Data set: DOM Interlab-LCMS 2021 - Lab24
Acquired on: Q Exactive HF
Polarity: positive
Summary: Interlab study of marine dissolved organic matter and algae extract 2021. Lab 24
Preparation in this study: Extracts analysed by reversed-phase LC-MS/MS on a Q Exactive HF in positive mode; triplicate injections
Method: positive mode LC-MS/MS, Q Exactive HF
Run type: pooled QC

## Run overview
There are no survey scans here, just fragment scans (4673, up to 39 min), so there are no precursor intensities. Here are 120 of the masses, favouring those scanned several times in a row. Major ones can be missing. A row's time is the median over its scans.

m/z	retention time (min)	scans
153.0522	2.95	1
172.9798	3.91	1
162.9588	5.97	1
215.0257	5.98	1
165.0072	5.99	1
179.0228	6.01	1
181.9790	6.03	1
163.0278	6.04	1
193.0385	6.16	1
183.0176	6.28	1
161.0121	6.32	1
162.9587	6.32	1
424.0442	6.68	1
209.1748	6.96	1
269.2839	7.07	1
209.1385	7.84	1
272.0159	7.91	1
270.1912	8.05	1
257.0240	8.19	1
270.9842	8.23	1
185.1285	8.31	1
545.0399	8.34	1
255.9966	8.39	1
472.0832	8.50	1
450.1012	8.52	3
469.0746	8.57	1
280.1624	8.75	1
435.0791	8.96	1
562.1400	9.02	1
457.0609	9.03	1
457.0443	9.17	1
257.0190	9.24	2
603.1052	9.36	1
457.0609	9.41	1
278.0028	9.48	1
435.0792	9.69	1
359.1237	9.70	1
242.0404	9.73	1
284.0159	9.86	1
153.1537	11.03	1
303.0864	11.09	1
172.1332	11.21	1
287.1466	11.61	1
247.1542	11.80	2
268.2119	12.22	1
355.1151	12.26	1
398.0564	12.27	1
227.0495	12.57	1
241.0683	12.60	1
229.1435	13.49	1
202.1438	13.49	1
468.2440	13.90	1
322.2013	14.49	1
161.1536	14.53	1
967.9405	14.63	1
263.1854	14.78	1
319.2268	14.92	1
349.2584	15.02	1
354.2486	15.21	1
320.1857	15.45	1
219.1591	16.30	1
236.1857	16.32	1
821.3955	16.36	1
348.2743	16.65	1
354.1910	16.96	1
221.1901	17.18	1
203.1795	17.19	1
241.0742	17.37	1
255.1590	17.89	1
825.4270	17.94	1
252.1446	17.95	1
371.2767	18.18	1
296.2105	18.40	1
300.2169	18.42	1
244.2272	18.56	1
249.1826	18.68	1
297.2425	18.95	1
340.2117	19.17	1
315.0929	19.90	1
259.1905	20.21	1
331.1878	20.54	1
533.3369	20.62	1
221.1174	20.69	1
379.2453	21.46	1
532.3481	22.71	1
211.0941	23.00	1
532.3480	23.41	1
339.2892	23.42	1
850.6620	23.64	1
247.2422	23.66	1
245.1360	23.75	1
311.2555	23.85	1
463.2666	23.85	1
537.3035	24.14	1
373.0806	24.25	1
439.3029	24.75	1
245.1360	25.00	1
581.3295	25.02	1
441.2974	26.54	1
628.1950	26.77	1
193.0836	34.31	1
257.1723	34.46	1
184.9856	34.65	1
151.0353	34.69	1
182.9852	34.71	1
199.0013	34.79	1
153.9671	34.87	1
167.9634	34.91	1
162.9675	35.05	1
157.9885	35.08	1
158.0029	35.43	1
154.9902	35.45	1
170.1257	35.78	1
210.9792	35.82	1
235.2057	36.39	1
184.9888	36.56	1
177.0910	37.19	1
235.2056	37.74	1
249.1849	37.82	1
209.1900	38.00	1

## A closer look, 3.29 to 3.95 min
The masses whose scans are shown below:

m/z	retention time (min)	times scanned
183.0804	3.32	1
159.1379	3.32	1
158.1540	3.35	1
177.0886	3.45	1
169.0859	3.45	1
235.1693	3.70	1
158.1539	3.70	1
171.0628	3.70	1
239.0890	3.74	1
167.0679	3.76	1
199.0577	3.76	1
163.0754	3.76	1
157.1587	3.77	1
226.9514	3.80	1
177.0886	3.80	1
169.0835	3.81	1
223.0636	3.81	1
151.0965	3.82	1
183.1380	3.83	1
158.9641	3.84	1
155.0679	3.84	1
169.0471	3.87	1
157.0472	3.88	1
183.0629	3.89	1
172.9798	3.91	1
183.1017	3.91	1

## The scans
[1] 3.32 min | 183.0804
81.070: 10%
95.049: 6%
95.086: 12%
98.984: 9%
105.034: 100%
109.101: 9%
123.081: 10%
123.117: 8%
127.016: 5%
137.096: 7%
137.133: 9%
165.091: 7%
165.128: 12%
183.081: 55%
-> Ion C13H11O+, likely [M+H]+ of C13H10O; structure open. Estimated probability 0.97.
Possible structures for C13H10O [M+H]+ (probability):
  Benzophenone, O=C(c1ccccc1)c1ccccc1 0.36
  none of these 0.64
Assigned peaks:
  m/z 183.081 C13H11O+ (precursor)
  m/z 105.034 C7H5O+ loss of C6H6
  m/z 95.049 C6H7O+ loss of C7H4

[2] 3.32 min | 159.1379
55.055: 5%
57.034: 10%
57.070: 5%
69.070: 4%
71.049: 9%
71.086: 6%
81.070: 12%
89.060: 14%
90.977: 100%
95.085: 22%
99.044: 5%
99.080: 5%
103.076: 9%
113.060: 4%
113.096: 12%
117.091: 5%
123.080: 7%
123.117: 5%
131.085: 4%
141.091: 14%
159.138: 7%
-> Ion C9H19O2+, likely [M+H]+ of C9H18O2; structure open.

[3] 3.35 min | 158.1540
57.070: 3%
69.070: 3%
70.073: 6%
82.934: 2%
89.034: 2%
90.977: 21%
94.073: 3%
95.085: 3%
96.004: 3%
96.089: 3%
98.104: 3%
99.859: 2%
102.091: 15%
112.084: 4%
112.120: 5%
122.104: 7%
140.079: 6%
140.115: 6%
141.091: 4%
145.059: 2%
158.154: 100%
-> Tentative composition C9H20NO+.

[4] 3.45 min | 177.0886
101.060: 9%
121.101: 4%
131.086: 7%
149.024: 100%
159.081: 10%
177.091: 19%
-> Composition C9H14NaO2+; not identified further. This ion alone may not settle the call. Some main peaks are unassigned, so the spectrum may be mixed.

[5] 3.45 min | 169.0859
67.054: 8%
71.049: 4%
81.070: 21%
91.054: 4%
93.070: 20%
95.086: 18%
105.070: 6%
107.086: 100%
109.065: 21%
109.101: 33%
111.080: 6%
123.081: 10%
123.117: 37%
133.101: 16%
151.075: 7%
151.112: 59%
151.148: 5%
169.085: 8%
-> Ion C9H13O3+, likely [M+H]+ of C9H12O3; structure open. Estimated probability 0.76.
Assigned peaks:
  m/z 169.085 C9H13O3+ (precursor)
  m/z 151.075 C9H11O2+ loss of H2O
  m/z 123.081 C8H11O+ loss of CH2O2
  m/z 111.080 C7H11O+ loss of C2H2O2
  m/z 109.065 C7H9O+ loss of C2H4O2
  m/z 107.086 C8H11+ loss of CH2O3
  m/z 105.070 C8H9+ loss of CH2O2 + H2O
  m/z 95.086 C7H11+ loss of C2H2O3
  m/z 93.070 C7H9+ loss of C2H4O3
  m/z 91.054 C7H7+ loss of C2H6O3
  m/z 81.070 C6H9+ loss of C3H4O3
  m/z 71.049 C4H7O+ loss of C5H6O2
  m/z 67.054 C5H7+

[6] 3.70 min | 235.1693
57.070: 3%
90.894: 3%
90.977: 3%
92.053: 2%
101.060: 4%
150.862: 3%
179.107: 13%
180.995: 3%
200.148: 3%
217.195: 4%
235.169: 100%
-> Ion C15H23O2+, likely [M+H]+ of C15H22O2; structure open. This scan alone may not settle the call. Estimated probability 0.81.
Possible structures for C15H22O2 [M+H]+ (probability):
  CCc1ccc(C(=O)OC(CC)C(C)C)cc1 0.14
  3,5-Di-tert-butylsalicylaldehyde, CC(C)(C)c1cc(C=O)c(O)c(C(C)(C)C)c1 0.03
  none of these 0.83
Assigned peaks:
  m/z 235.169 C15H23O2+ (precursor)
  m/z 179.107 C11H15O2+ loss of C4H8
  m/z 101.060 C5H9O2+
  m/z 57.070 C4H9+

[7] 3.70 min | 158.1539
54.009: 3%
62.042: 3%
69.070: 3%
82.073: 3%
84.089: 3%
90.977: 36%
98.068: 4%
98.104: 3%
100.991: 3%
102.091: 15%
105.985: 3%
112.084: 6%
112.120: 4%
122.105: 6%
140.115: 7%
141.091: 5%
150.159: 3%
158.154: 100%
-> Tentative composition C9H20NO+. This scan alone may not settle the call.

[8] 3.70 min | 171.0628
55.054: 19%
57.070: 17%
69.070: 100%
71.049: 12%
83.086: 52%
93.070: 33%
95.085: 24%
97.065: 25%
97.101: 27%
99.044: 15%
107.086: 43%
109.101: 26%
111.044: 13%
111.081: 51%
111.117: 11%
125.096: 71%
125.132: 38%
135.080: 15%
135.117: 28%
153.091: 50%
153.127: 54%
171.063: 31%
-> Ion C6H12NaO4+, likely [M+Na]+ of C6H12O4; structure open.

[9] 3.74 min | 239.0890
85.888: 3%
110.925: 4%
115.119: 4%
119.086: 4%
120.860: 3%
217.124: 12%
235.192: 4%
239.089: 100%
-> Tentative composition C10H16NaO5+. This ion alone may not settle the call.

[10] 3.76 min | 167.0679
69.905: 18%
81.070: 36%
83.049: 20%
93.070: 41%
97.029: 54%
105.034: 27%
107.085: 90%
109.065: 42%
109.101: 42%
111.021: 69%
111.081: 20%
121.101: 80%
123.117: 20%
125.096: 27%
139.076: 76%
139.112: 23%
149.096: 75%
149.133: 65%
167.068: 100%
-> Fragments with one fitting formula: 111.081 C7H11O+, 97.029 C5H5O2+, 83.049 C5H7O+, 81.070 C6H9+. Formula: undetermined. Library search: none.

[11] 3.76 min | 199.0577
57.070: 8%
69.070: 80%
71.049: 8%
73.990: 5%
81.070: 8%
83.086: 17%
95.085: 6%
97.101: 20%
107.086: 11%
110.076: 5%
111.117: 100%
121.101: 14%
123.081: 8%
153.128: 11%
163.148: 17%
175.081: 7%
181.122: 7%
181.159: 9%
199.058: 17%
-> Tentative composition C7H12NaO5+. Some main peaks are unassigned, so the spectrum may be mixed.

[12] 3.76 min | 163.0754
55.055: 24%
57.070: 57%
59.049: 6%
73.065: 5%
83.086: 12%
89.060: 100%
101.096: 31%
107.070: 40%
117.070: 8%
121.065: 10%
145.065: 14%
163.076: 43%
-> Composition C10H11O2+; not identified further.

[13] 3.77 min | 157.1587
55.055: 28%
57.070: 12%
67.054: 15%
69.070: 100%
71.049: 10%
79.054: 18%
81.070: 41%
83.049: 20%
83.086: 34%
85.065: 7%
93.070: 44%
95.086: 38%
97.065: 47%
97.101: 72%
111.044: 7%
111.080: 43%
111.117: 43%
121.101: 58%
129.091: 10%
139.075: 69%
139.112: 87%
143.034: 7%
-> Ion C10H21O+, likely [M+H]+ of C10H20O; structure open. Estimated probability 0.97.
Possible structures for C10H20O [M+H]+ (probability):
  Menthol(-), CC1CCC(C(C)C)C(O)C1 0.08
  Dihydromyrcenol, C=CC(C)CCCC(C)(C)O 0.06
  Rhodinol, C=C(C)CCCC(C)CCO 0.04
  none of these 0.82
Assigned peaks:
  m/z 111.117 C8H15+ loss of C2H6O
  m/z 97.101 C7H13+ loss of C3H8O
  m/z 95.086 C7H11+
  m/z 85.065 C5H9O+ loss of C5H12
  m/z 83.086 C6H11+ loss of C4H10O
  m/z 81.070 C6H9+
  m/z 71.049 C4H7O+ loss of C6H14
  m/z 69.070 C5H9+ loss of C5H12O
  m/z 67.054 C5H7+
  m/z 57.070 C4H9+
  m/z 55.055 C4H7+

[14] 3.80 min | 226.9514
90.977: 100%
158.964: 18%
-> Reads as salt cluster ion. Estimated probability 0.97.

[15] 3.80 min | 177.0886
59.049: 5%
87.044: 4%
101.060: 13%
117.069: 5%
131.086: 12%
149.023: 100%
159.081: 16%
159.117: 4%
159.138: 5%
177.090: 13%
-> Composition C9H14NaO2+; not identified further. This ion alone may not settle the call. Some main peaks are unassigned, so the spectrum may be mixed.

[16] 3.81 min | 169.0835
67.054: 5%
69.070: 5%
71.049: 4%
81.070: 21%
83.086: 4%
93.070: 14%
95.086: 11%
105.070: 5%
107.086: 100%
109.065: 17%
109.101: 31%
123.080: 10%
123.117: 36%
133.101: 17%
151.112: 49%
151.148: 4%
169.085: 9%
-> Formula: undetermined. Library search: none.

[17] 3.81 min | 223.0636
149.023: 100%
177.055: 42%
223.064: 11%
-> Likely calcium adduct ion: CaC10H15O3+. Estimated probability 0.57.

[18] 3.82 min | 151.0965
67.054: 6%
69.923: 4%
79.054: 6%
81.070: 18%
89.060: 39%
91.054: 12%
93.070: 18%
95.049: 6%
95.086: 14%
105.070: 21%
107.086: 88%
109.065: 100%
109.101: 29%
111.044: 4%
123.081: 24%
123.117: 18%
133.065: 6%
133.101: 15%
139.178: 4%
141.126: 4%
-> Ion C6H15O4+, likely [M+H]+ of C6H14O4; structure open. Some main peaks are unassigned, so the spectrum may be mixed.

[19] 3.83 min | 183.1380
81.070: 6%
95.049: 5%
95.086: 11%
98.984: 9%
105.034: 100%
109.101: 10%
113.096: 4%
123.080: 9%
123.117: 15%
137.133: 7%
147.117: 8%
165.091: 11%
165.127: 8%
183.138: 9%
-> Ion C11H19O2+, likely [M+H]+ of C11H18O2; structure open. Some main peaks are unassigned, so the spectrum may be mixed.

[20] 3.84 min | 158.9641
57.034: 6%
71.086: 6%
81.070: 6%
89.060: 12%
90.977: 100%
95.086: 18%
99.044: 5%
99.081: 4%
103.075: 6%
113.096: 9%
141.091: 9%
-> Formula: undetermined. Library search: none.

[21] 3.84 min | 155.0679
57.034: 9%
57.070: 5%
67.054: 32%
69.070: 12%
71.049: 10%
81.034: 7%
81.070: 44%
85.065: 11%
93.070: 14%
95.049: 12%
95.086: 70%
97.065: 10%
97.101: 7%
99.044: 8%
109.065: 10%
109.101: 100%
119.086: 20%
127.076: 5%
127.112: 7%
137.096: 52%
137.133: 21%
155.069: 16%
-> Tentative composition C6H12NaO3+. Some main peaks are unassigned, so the spectrum may be mixed.

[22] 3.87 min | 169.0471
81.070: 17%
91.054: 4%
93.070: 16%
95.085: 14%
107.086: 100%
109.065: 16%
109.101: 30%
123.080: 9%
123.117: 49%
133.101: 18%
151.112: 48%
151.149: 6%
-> Tentative composition C6H10NaO4+. This scan alone may not settle the call. Some main peaks are unassigned, so the spectrum may be mixed.

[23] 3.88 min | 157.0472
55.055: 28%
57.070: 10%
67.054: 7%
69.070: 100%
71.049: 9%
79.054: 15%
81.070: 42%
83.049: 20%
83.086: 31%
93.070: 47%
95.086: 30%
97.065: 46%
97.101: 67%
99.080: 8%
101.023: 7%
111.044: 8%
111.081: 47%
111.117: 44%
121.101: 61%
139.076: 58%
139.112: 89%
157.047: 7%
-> Tentative composition C5H10NaO4+. Some main peaks are unassigned, so the spectrum may be mixed.

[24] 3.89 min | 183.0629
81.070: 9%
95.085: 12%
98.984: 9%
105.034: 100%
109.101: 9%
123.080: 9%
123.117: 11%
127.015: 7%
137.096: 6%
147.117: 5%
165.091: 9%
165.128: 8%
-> Tentative composition C7H12NaO4+. Estimated probability 0.73.
Possible structures for C7H12O4 [M+Na]+ (probability):
  3,3-Dimethylglutaric acid, CC(C)(CC(=O)O)CC(=O)O 0.08
  2,2-dimethylglutaric acid, CC(C)(CCC(=O)O)C(=O)O 0.06
  none of these 0.86
Assigned peaks:
  m/z 105.034 C7H5O+
  m/z 81.070 C6H9+

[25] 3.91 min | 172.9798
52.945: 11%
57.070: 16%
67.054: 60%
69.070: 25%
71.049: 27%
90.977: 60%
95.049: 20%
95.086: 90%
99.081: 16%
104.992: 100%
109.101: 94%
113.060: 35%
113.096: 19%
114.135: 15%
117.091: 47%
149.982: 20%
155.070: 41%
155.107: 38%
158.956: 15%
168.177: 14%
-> Likely salt cluster ion: C3H4O4Na3+. This scan alone may not settle the call. Estimated probability 0.93.

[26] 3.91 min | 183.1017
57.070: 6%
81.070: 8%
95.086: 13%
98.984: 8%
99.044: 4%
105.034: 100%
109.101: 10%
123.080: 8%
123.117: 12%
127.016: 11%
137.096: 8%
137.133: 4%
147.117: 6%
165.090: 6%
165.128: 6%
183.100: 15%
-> Ion C10H15O3+, likely [M+H]+ of C10H14O3; structure open. Estimated probability 0.80.
Assigned peaks:
  m/z 183.100 C10H15O3+ (precursor)
  m/z 137.096 C9H13O+ loss of CH2O2
  m/z 123.080 C8H11O+ loss of C2H4O2
  m/z 109.101 C8H13+ loss of C2H2O3
  m/z 105.034 C7H5O+
  m/z 99.044 C5H7O2+ loss of C5H8O
  m/z 95.086 C7H11+ loss of C3H4O3
  m/z 81.070 C6H9+
  m/z 57.070 C4H9+

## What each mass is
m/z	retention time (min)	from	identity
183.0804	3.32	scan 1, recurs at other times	probably C13H10O [M+H]+ (perhaps background, or a peak's tail)
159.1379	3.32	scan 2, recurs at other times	probably C9H18O2 [M+H]+ (perhaps background, or a peak's tail)
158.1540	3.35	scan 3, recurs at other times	tentatively C9H20NO+ (perhaps background, or a peak's tail)
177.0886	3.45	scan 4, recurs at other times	probably C9H14NaO2+ (the spectrum may be mixed) (perhaps background, or a peak's tail)
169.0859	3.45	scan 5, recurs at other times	probably C9H12O3 [M+H]+ (perhaps background, or a peak's tail)
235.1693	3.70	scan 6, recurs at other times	probably C15H22O2 [M+H]+ (perhaps background, or a peak's tail)
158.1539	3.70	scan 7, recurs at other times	tentatively C9H20NO+ (perhaps background, or a peak's tail)
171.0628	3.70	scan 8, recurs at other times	probably C6H12O4 [M+Na]+ (perhaps background, or a peak's tail)
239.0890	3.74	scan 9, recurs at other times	tentatively C10H16NaO5+ (perhaps background, or a peak's tail)
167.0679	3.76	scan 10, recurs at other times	unlabelled (perhaps background, or a peak's tail)
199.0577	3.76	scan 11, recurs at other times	tentatively C7H12NaO5+ (the spectrum may be mixed) (perhaps background, or a peak's tail)
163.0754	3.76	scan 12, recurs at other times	probably C10H11O2+ (perhaps background, or a peak's tail)
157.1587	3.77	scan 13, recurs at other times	probably C10H20O [M+H]+ (perhaps background, or a peak's tail)
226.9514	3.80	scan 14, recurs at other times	probably a salt cluster ion (perhaps background, or a peak's tail)
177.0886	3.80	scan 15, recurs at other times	probably C9H14NaO2+ (the spectrum may be mixed) (perhaps background, or a peak's tail)
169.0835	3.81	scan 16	unlabelled
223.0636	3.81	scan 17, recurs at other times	probably a calcium adduct ion (perhaps background, or a peak's tail)
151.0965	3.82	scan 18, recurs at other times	probably C6H14O4 [M+H]+ (the spectrum may be mixed) (perhaps background, or a peak's tail)
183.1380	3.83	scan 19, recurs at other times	probably C11H18O2 [M+H]+ (the spectrum may be mixed) (perhaps background, or a peak's tail)
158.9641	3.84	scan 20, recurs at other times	unlabelled (perhaps background, or a peak's tail)
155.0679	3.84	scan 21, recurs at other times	tentatively C6H12NaO3+ (the spectrum may be mixed) (perhaps background, or a peak's tail)
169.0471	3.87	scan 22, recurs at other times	tentatively C6H10NaO4+ (the spectrum may be mixed) (perhaps background, or a peak's tail)
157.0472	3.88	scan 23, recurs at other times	tentatively C5H10NaO4+ (the spectrum may be mixed) (perhaps background, or a peak's tail)
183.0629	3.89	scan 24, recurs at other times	tentatively C7H12NaO4+ (perhaps background, or a peak's tail)
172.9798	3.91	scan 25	probably a salt cluster ion
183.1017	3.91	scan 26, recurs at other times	probably C10H14O3 [M+H]+ (perhaps background, or a peak's tail)